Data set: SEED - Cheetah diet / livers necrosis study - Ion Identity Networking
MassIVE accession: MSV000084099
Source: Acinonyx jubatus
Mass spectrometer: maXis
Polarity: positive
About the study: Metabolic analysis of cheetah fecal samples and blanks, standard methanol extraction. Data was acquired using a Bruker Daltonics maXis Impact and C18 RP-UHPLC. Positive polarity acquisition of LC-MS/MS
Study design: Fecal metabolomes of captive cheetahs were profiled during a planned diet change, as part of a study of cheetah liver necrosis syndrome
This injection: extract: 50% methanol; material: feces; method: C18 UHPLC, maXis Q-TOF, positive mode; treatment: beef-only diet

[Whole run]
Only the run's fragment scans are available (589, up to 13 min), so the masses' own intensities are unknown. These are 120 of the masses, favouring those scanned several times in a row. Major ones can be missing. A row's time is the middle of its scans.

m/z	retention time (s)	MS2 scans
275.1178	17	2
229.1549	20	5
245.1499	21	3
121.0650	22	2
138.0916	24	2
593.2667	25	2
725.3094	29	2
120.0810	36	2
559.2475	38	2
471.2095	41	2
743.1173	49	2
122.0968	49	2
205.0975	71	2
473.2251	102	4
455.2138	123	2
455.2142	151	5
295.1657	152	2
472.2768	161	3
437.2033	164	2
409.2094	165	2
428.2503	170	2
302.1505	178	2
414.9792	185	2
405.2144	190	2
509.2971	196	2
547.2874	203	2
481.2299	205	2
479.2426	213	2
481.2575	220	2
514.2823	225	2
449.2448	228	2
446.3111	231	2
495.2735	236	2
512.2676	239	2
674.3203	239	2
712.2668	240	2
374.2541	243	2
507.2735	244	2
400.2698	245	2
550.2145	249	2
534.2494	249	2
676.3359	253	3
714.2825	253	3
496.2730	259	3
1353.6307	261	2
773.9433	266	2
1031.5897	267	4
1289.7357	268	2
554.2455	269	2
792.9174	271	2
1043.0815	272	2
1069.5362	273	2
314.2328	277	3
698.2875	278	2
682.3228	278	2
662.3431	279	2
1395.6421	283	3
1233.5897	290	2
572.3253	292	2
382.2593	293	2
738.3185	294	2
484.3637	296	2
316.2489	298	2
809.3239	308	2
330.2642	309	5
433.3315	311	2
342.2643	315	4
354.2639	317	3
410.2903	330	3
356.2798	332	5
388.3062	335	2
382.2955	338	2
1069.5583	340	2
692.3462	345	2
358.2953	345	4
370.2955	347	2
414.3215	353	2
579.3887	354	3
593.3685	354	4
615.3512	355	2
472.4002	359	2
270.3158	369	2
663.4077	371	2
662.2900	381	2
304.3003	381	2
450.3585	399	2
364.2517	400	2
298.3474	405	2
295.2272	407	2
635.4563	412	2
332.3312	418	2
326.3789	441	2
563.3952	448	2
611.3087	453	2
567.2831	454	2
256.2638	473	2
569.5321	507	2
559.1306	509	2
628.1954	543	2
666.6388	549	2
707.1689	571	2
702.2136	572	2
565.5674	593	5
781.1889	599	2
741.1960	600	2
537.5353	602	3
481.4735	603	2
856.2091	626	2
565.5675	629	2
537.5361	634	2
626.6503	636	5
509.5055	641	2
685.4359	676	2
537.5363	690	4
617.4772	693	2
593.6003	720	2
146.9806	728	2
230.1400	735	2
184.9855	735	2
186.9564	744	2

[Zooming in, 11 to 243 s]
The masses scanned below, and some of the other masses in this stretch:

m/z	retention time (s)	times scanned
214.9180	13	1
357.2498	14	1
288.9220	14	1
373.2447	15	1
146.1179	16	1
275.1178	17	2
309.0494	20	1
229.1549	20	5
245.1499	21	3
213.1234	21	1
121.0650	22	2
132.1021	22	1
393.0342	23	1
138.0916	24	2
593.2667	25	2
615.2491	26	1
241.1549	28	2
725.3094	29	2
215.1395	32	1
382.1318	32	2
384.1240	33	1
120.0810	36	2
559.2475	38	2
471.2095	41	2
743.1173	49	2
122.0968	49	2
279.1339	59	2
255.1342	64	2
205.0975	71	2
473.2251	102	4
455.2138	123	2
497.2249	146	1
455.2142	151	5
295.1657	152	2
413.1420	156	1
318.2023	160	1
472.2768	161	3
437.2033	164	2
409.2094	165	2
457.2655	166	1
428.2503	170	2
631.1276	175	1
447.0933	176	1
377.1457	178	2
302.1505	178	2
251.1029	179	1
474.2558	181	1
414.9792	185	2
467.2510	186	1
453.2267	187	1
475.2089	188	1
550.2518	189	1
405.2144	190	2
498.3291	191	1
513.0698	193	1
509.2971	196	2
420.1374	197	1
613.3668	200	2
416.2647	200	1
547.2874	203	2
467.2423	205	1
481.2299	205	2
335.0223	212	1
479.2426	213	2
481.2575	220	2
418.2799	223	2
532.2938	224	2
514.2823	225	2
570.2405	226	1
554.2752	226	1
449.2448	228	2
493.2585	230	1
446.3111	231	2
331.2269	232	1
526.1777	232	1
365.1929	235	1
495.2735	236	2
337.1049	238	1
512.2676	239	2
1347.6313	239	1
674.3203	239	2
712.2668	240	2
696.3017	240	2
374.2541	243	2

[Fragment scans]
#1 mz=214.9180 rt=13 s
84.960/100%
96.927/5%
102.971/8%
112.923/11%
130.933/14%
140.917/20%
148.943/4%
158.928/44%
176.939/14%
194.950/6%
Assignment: Likely inorganic or metal-containing ion. Confidence 0.80.

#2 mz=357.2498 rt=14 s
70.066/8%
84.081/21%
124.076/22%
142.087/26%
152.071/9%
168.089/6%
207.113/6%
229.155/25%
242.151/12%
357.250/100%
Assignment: By mass alone: 152.071 C8H10NO2+, 142.087 C7H12NO2+, 84.081 C5H10N+. Tentative formulas, best first: C17H33N4O4+, score 0.23. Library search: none.

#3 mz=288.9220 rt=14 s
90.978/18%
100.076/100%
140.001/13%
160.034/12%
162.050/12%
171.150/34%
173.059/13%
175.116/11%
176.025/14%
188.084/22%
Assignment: Formula: undetermined. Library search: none.

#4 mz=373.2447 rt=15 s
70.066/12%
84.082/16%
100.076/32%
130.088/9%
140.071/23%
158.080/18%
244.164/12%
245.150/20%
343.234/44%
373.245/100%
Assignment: The ion is C17H33N4O5+. A better scan would help confirm this. Confidence 0.91.
Fragment ions: 373.245 precursor; 343.234 C16H31N4O4+; 245.150 C11H21N2O4+; 140.071 C7H10NO2+; 100.076 C5H10NO+; 84.082 C5H10N+

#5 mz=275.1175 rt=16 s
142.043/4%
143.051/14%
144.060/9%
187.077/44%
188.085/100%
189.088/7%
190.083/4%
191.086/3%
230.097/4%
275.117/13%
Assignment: Tentative formulas, best first: C10H19N4O3S+, score 0.16. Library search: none.

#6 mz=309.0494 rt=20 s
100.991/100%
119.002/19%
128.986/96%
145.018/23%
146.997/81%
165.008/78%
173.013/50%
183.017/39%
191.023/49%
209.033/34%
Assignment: Likely calcium adduct ion: CaC9H17O9+. Confidence 0.72.

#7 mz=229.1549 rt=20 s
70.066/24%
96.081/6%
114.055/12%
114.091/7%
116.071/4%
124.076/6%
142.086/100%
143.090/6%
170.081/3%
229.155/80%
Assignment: Tentatively Tmap, CC(C(=O)N1CCCC1C(=O)[O-])[N+](C)(C)C (C11H21N2O3, [M]+). Confidence 0.68.
Possible structures (probability): Tmap, CC(C(=O)N1CCCC1C(=O)[O-])[N+](C)(C)C as [M]+: 0.68; C[N+](C)(C)CCC(=O)N1CCCC1C(=O)O as [M]+ (in silico): 0.03; not listed: 0.29
Fragment ions: 229.155 precursor; 142.086 C7H12NO2+; 124.076 C7H10NO+; 114.091 C6H12NO+; 114.055 C5H8NO2+; 96.081 C6H10N+; 70.066 C4H8N+

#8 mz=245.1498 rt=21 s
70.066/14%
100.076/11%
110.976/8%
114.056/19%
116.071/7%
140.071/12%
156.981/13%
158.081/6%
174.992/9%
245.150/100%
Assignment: The ion is C11H21N2O4+. A better scan would help confirm this. Confidence 0.97.
Fragment ions: 245.150 precursor; 158.081 C7H12NO3+; 140.071 C7H10NO2+; 116.071 C5H10NO2+; 114.056 C5H8NO2+; 100.076 C5H10NO+; 70.066 C4H8N+

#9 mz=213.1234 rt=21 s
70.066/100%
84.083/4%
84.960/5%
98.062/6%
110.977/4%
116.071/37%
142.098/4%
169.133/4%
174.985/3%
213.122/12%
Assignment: [M+H]+ of C10H16N2O3; probably Pro-Pro, O=C(O)C1CCCN1C(=O)C1CCCN1 or a near isomer. Confidence 0.72. Class: Carboxylic acids and derivatives.
Fragment ions: 213.122 precursor; 116.071 C5H10NO2+; 70.066 C4H8N+

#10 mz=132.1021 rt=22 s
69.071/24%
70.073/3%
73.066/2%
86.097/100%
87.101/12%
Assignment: [M+H]+ of C6H13NO2; a weak lead is Leucine, CC(C)CC(N)C(=O)O or something close to it. Confidence 0.52. Class: Carboxylic acids and derivatives. A better scan would help confirm this.
Fragment ions: 86.097 C5H12N+

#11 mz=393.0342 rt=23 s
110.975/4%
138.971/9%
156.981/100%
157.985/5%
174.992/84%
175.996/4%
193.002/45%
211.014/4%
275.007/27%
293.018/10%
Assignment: Tentative formulas, best first: C11H13N4O10S+, score 0.34. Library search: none.

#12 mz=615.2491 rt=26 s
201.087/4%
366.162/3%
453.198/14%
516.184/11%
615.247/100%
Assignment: Ion C24H40N4NaO13+, likely [M+Na]+ of C24H40N4O13; structure open. Confidence 0.87. Class: Carboxylic acids and derivatives. This ion alone may not settle the call.
Fragment ions: 615.247 precursor; 516.184 C21H30N3O12+; 201.087 C8H13N2O4+

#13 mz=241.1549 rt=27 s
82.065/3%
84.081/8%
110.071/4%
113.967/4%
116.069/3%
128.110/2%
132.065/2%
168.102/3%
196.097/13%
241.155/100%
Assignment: The ion is C12H21N2O3+.

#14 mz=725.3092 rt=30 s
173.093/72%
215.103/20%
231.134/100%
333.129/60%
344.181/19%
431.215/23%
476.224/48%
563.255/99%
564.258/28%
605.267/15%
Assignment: Tentative composition C29H49N4O17+. Confidence 0.71.
Fragment ions: 476.224 C20H34N3O10+; 431.215 C18H31N4O8+; 344.181 C15H26N3O6+; 231.134 C10H19N2O4+; 215.103 C9H15N2O4+; 173.093 C7H13N2O3+

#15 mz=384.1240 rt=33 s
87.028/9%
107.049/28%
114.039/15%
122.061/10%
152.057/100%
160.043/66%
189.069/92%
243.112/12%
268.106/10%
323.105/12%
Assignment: Tentative composition C16H22N3O6S+. A better scan would help confirm this. Confidence 0.62.
Possible structures for C16H21N3O6S [M+H]+ (probability): amoxicilloic acid, CC1(C)SC(C(NC(=O)C(N)c2ccc(O)cc2)C(=O)O)NC1C(=O)O: 0.31; not listed: 0.69
Fragment ions: 268.106 C12H16N2O5+•; 243.112 C14H15N2O2+; 189.069 C7H13N2O2S+; 160.043 C6H10NO2S+; 122.061 C7H8NO+; 107.049 C7H7O+

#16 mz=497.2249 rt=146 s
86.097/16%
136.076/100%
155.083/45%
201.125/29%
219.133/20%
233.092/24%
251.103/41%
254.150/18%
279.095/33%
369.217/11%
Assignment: Ion C22H33N4O9+, likely [M+H]+ of C22H32N4O9; structure open. Confidence 0.96. Class: Polypeptides.
Fragment ions: 369.217 C19H31NO6+•; 279.095 C8H15N4O7+; 254.150 C12H20N3O3+; 251.103 C12H15N2O4+; 233.092 C12H13N2O3+; 155.083 C7H11N2O2+; 136.076 C8H10NO+; 86.097 C5H12N+

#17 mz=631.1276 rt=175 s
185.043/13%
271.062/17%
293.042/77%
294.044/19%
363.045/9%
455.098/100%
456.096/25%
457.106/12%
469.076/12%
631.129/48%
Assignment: The ion is C27H28NaO16+. Confidence 0.98.
Fragment ions: 631.129 precursor; 469.076 C21H18NaO11+; 293.042 C15H10NaO5+; 185.043 C6H10NaO5+

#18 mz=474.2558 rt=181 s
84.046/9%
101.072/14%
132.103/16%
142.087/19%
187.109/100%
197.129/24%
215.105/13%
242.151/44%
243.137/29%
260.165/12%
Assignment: Ion C20H36N5O8+, likely [M+H]+ of C20H35N5O8; structure open. Confidence 0.93.
Fragment ions: 260.165 C16H22NO2+; 243.137 C14H17N3O+•; 242.151 C11H20N3O3+; 215.105 C12H13N3O+•; 197.129 C10H17N2O2+; 187.109 C8H15N2O3+; 142.087 C7H12NO2+; 132.103 C6H14NO2+; 101.072 C4H9N2O+

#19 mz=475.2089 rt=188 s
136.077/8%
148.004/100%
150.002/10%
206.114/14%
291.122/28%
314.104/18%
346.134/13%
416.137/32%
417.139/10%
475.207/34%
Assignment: Ion C19H36N2NaO8S+, likely [M+Na]+ of C19H36N2O8S; structure open. Confidence 0.95. Class: Fatty Acyls.
Possible structures for C19H36N2O8S [M+Na]+ (probability): C[N+](C)(C)CC(CC(=O)[O-])OC(=O)CCCCCCCCC(=O)NCCS(=O)(=O)O (in silico): 0.20; not listed: 0.80
Fragment ions: 475.207 precursor; 416.137 C16H27NNaO8S+; 346.134 C15H24NO6S+; 314.104 C12H21NNaO5S+

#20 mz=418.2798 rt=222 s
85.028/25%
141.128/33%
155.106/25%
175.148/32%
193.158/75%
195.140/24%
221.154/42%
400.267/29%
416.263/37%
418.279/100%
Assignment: Ion C21H40NO7+, likely [M+H]+ of C21H39NO7; structure open. Confidence 0.79. Class: Fatty Acyls.
Fragment ions: 418.279 precursor; 221.154 C14H21O2+; 193.158 C13H21O+; 175.148 C13H19+; 141.128 C9H17O+; 85.028 C4H5O2+

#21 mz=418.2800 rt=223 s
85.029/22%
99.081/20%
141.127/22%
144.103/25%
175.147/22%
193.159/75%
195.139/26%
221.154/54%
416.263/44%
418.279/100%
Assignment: Ion C21H40NO7+, likely [M+H]+ of C21H39NO7; structure open. Confidence 0.79. Class: Fatty Acyls.
Fragment ions: 418.279 precursor; 221.154 C14H21O2+; 195.139 C12H19O2+; 193.159 C13H21O+; 175.147 C13H19+; 144.103 C7H14NO2+; 99.081 C6H11O+; 85.029 C4H5O2+

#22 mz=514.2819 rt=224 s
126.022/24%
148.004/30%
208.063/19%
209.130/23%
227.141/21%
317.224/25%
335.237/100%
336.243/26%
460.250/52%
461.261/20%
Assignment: The ion is C26H44NO7S+. Confidence 0.91. Class: Steroids and steroid derivatives. A better scan would help confirm this.
Possible structures for C26H43NO7S [M+H]+ (probability): 7-oxo-taurodeoxycholate, CC(CCC(=O)NCCS(=O)(=O)O)C1CCC2C3C(=O)CC4CC(O)CCC4(C)C3CC(O)C12C: 0.29; CC(CCC(=O)NCCS(=O)(=O)O)C1CCC23C4C(CC(O)C12C)C1(C)CCC(O)CC1CC43O: 0.06; CC(CCC(=O)NCCS(=O)(=O)O)C1CCC2C3C(O)CC4CC(=O)CCC4(C)C3CC(O)C12C: 0.05; CC(CCC(=O)NCCS(=O)(=O)O)C1CCC2C3C(=CC(O)C12C)C1(C)CCC(O)CC1CC3O: 0.04; not listed: 0.56
Fragment ions: 461.261 C26H39NO4S+•; 460.250 C23H40O7S+•; 335.237 C24H31O+; 208.063 C7H14NO4S+; 126.022 C2H8NO3S+

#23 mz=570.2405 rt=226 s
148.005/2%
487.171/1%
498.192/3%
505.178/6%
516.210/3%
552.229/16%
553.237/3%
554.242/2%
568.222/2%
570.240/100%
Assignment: Precursor loses 3 H2O to 516.210. Formula: undetermined. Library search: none.

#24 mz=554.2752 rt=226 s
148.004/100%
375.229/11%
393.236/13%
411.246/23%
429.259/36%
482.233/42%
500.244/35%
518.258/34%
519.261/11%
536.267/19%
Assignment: Ion C26H45NNaO8S+, likely [M+Na]+ of C26H45NO8S; structure open. Confidence 0.93. Class: Steroids and steroid derivatives.
Possible structures for C26H45NO8S [M+Na]+ (probability): CC(CCC(=O)NCCS(=O)(=O)O)C1CCC2C3C(O)C(O)C4CC(O)CCC4(C)C3CC(O)C12C (in silico): 0.08; CC(CCC(=O)NCCS(=O)(=O)O)C1CCC2C3C(O)CC4C(O)C(O)CCC4(C)C3CC(O)C12C: 0.04; not listed: 0.88
Fragment ions: 536.267 C26H43NNaO7S+; 411.246 C22H37NO4S+•

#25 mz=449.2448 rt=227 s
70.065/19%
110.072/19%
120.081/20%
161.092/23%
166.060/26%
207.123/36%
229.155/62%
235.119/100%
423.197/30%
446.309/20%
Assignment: Likely magnesium adduct ion: MgC17H37N4O8+. Confidence 0.81.

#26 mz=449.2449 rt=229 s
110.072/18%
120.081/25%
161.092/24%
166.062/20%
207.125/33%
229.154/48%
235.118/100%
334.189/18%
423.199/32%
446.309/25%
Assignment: Likely magnesium adduct ion: MgC17H37N4O8+. Confidence 0.81.

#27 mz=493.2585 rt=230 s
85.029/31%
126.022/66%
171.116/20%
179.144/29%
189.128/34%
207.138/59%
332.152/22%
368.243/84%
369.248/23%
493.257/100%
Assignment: By mass alone: 85.029 C4H5O2+. Tentative formulas, best first: C22H41N2O8S+, score 0.13. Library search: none.

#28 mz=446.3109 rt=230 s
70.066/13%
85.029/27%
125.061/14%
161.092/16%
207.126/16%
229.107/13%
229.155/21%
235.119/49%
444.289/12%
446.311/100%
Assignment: Tentative composition C23H44NO7+. A better scan would help confirm this.

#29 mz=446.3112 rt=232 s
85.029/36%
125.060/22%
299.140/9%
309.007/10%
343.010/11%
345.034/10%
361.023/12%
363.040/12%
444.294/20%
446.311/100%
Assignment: Tentative composition C23H44NO7+.

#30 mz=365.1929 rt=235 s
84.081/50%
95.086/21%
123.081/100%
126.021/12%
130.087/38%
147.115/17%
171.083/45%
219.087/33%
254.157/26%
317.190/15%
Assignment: Ion C16H33N2O3S2+, likely [M+H]+ of C16H32N2O3S2; structure open. Confidence 0.76. Class: Carboxylic acids and derivatives.
Possible structures for C16H32N2O3S2 [M+H]+ (probability): CSCCC(CCCCC(=O)NCCCCC(N)C(=O)O)SC (in silico): 0.18; not listed: 0.82
Fragment ions: 317.190 C15H29N2O3S+; 254.157 C14H24NOS+; 219.087 C10H19OS2+; 171.083 C9H15OS+; 130.087 C6H12NO2+; 123.081 C8H11O+; 95.086 C7H11+; 84.081 C5H10N+

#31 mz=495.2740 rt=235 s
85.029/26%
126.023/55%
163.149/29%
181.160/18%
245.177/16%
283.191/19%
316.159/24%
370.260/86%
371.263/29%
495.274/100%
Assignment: Ion C22H43N2O8S+, likely [M+H]+ of C22H42N2O8S; structure open. Confidence 0.86.
Possible structures for C22H42N2O8S [M+H]+ (probability): C[N+](C)(C)CC(CC(=O)[O-])OC(=O)CCCCCCCCCCCC(=O)NCCS(=O)(=O)O (in silico): 0.21; not listed: 0.79
Fragment ions: 495.274 precursor; 370.260 C20H36NO5+; 316.159 C15H26NO4S+; 283.191 C16H27O4+; 245.177 C16H23NO+•; 181.160 C12H21O+; 163.149 C12H19+; 126.023 C2H8NO3S+; 85.029 C4H5O2+

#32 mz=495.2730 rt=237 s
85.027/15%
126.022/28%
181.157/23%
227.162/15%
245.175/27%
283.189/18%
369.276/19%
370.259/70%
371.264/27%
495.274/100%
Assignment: Ion C22H43N2O8S+, likely [M+H]+ of C22H42N2O8S; structure open. Confidence 0.85.
Possible structures for C22H42N2O8S [M+H]+ (probability): C[N+](C)(C)CC(CC(=O)[O-])OC(=O)CCCCCCCCCCCC(=O)NCCS(=O)(=O)O (in silico): 0.21; not listed: 0.79
Fragment ions: 495.274 precursor; 370.259 C20H36NO5+; 369.276 C20H37N2O4+; 245.175 C13H25O4+; 126.022 C2H8NO3S+

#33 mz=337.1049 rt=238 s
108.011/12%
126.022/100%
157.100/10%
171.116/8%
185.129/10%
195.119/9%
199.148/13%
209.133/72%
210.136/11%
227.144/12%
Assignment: Likely siloxane background ion. A better scan would help confirm this. Confidence 0.93.

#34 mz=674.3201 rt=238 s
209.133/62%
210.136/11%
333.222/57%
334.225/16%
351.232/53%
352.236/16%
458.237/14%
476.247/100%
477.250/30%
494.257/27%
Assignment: Tentative composition C32H52NO12S+. Confidence 0.59.
Possible structures for C32H51NO12S [M+H]+ (probability): CC(CCC(=O)NCCS(=O)(=O)O)C1CCC2C3C(O)CC4=CC(=O)CCC4(C)C3CC(OC3OC(CO)C(O)C(O)C3O)C12C (in silico): 0.08; CC(CCC(=O)NCCS(=O)(=O)O)C1CCC2C3C(OC4OC(CO)C(O)C(O)C4O)CC4=CC(=O)CCC4(C)C3CC(O)C12C (in silico): 0.04; not listed: 0.88
Fragment ions: 494.257 C26H40NO6S+; 351.232 C24H31O2+; 333.222 C24H29O+; 209.133 C16H17+

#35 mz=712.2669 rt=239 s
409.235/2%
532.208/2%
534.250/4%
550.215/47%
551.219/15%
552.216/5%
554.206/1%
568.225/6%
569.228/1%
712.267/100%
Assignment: Precursor loses C6H10O5 to 550.215. Formula: undetermined. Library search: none.

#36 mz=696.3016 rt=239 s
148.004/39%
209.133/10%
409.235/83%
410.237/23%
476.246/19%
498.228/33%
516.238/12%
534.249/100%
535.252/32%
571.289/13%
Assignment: Tentative composition C32H51NNaO12S+. Confidence 0.69.
Possible structures for C32H51NO12S [M+Na]+ (probability): CC(CCC(=O)NCCS(=O)(=O)O)C1CCC2C3C(O)CC4=CC(=O)CCC4(C)C3CC(OC3OC(CO)C(O)C(O)C3O)C12C (in silico): 0.12; CC(CCC(=O)NCCS(=O)(=O)O)C1CCC2C3C(OC4OC(CO)C(O)C(O)C4O)CC4=CC(=O)CCC4(C)C3CC(O)C12C (in silico): 0.03; not listed: 0.85
Fragment ions: 571.289 C30H44NaO9+; 534.249 C26H41NNaO7S+; 516.238 C26H39NNaO6S+; 409.235 C24H34NaO4+

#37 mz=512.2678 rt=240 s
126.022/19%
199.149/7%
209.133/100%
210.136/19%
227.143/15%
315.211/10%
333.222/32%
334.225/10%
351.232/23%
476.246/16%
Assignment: The ion is C26H42NO7S+. Confidence 0.99. Class: Steroids and steroid derivatives.
Fragment ions: 476.246 C26H38NO5S+; 351.232 C24H31O2+; 333.222 C24H29O+; 315.211 C24H27+; 227.143 C16H19O+; 209.133 C16H17+; 199.149 C15H19+; 126.022 C2H8NO3S+

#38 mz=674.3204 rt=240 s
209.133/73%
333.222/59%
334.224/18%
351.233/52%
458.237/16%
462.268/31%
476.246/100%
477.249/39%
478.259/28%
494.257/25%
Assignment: Tentative composition C32H52NO12S+. Confidence 0.59.
Possible structures for C32H51NO12S [M+H]+ (probability): CC(CCC(=O)NCCS(=O)(=O)O)C1CCC2C3C(O)CC4=CC(=O)CCC4(C)C3CC(OC3OC(CO)C(O)C(O)C3O)C12C (in silico): 0.08; CC(CCC(=O)NCCS(=O)(=O)O)C1CCC2C3C(OC4OC(CO)C(O)C(O)C4O)CC4=CC(=O)CCC4(C)C3CC(O)C12C (in silico): 0.04; not listed: 0.88
Fragment ions: 494.257 C26H40NO6S+; 478.259 C29H36NO5+; 351.233 C24H31O2+; 333.222 C24H29O+; 209.133 C16H17+

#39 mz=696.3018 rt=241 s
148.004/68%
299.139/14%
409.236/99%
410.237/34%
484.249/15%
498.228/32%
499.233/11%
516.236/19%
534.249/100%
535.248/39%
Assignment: Tentative composition C32H51NNaO12S+. Confidence 0.69.
Possible structures for C32H51NO12S [M+Na]+ (probability): CC(CCC(=O)NCCS(=O)(=O)O)C1CCC2C3C(O)CC4=CC(=O)CCC4(C)C3CC(OC3OC(CO)C(O)C(O)C3O)C12C (in silico): 0.12; CC(CCC(=O)NCCS(=O)(=O)O)C1CCC2C3C(OC4OC(CO)C(O)C(O)C4O)CC4=CC(=O)CCC4(C)C3CC(O)C12C (in silico): 0.03; not listed: 0.85
Fragment ions: 534.249 C26H41NNaO7S+; 409.236 C24H34NaO4+

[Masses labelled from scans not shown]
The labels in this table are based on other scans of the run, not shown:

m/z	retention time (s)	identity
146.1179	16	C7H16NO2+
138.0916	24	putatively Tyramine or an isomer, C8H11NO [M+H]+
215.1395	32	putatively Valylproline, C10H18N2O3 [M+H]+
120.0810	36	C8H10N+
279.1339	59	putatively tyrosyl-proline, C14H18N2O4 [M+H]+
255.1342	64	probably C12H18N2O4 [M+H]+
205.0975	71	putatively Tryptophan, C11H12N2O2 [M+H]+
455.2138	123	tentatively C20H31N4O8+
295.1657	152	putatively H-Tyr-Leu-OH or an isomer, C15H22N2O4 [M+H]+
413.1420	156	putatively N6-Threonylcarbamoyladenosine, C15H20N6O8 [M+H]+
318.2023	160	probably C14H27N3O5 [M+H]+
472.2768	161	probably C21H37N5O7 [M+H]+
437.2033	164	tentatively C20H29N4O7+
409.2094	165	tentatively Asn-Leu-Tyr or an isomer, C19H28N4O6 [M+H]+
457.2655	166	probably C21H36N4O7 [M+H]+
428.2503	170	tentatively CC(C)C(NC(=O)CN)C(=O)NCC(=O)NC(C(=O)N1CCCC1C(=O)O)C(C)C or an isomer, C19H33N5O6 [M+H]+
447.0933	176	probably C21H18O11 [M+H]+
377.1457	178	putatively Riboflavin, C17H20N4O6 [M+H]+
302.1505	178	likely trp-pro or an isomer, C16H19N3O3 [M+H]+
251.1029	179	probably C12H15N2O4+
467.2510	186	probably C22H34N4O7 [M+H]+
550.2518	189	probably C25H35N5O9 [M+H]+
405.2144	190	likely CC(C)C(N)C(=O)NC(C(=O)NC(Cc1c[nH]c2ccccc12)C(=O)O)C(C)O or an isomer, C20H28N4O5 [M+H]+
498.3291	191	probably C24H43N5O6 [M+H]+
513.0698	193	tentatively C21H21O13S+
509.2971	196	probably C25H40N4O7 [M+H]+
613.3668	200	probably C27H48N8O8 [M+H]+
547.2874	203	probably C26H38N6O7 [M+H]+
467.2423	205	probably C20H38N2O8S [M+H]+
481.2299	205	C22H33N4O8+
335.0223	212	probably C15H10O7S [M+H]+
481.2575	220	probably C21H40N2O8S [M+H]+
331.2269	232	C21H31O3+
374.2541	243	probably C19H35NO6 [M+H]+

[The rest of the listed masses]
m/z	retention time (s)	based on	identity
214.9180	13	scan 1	probably an inorganic or metal-containing ion
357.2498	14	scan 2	unknown
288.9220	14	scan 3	unknown
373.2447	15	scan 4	probably C17H33N4O5+
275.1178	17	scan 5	unknown
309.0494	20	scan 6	probably a calcium adduct ion
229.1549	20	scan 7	tentatively Tmap, C11H21N2O3 [M]+
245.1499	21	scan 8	probably C11H21N2O4+
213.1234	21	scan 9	likely Pro-Pro or an isomer, C10H16N2O3 [M+H]+
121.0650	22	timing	probably [M+H-NH3]+ of the molecule that gives 138.0916 (putatively Tyramine or an isomer)
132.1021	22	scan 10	tentatively Leucine or an isomer, C6H13NO2 [M+H]+
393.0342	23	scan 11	unknown
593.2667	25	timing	probably [M+H]+ of the molecule that gives 615.2491 (C24H40N4O13)
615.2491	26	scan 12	probably C24H40N4O13 [M+Na]+
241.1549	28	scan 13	probably C12H21N2O3+
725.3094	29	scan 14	tentatively C29H49N4O17+
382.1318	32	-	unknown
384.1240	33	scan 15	tentatively C16H22N3O6S+
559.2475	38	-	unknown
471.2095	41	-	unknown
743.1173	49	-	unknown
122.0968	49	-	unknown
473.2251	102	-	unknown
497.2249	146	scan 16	probably C22H32N4O9 [M+H]+
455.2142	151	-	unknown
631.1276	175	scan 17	C27H28NaO16+
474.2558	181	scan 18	probably C20H35N5O8 [M+H]+
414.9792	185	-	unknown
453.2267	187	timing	probably [M+H]+ of the molecule that gives 475.2089 (C19H36N2O8S)
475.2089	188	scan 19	probably C19H36N2O8S [M+Na]+
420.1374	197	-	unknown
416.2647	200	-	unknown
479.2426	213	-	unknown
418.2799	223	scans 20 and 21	probably C21H39NO7 [M+H]+
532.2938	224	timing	probably [M+H]+ of the molecule that gives 554.2752 (C26H45NO8S)
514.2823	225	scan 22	probably C26H44NO7S+
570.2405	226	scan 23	unknown
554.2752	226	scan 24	probably C26H45NO8S [M+Na]+
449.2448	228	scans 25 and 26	probably a magnesium adduct ion
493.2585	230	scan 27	unknown
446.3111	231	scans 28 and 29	tentatively C23H44NO7+
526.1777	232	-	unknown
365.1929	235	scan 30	probably C16H32N2O3S2 [M+H]+
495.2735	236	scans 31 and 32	probably C22H42N2O8S [M+H]+
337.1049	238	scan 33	probably a siloxane background ion
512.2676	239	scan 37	C26H42NO7S+
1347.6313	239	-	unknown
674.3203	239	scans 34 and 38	tentatively C32H52NO12S+
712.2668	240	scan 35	unknown
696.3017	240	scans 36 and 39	tentatively C32H51NNaO12S+

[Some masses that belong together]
- At 24 s, 2 masses probably come from one molecule, putatively Tyramine or an isomer (C8H11NO): 138.0916 [M+H]+ and 121.0650 [M+H-NH3]+.
- At 26 s, 2 masses probably come from one molecule, C24H40N4O13: 615.2491 [M+Na]+ and 593.2667 [M+H]+.
- At 188 s, 2 masses probably come from one molecule, C19H36N2O8S: 475.2089 [M+Na]+ and 453.2267 [M+H]+.
- At 226 s, 2 masses probably come from one molecule, C26H45NO8S: 554.2752 [M+Na]+ and 532.2938 [M+H]+.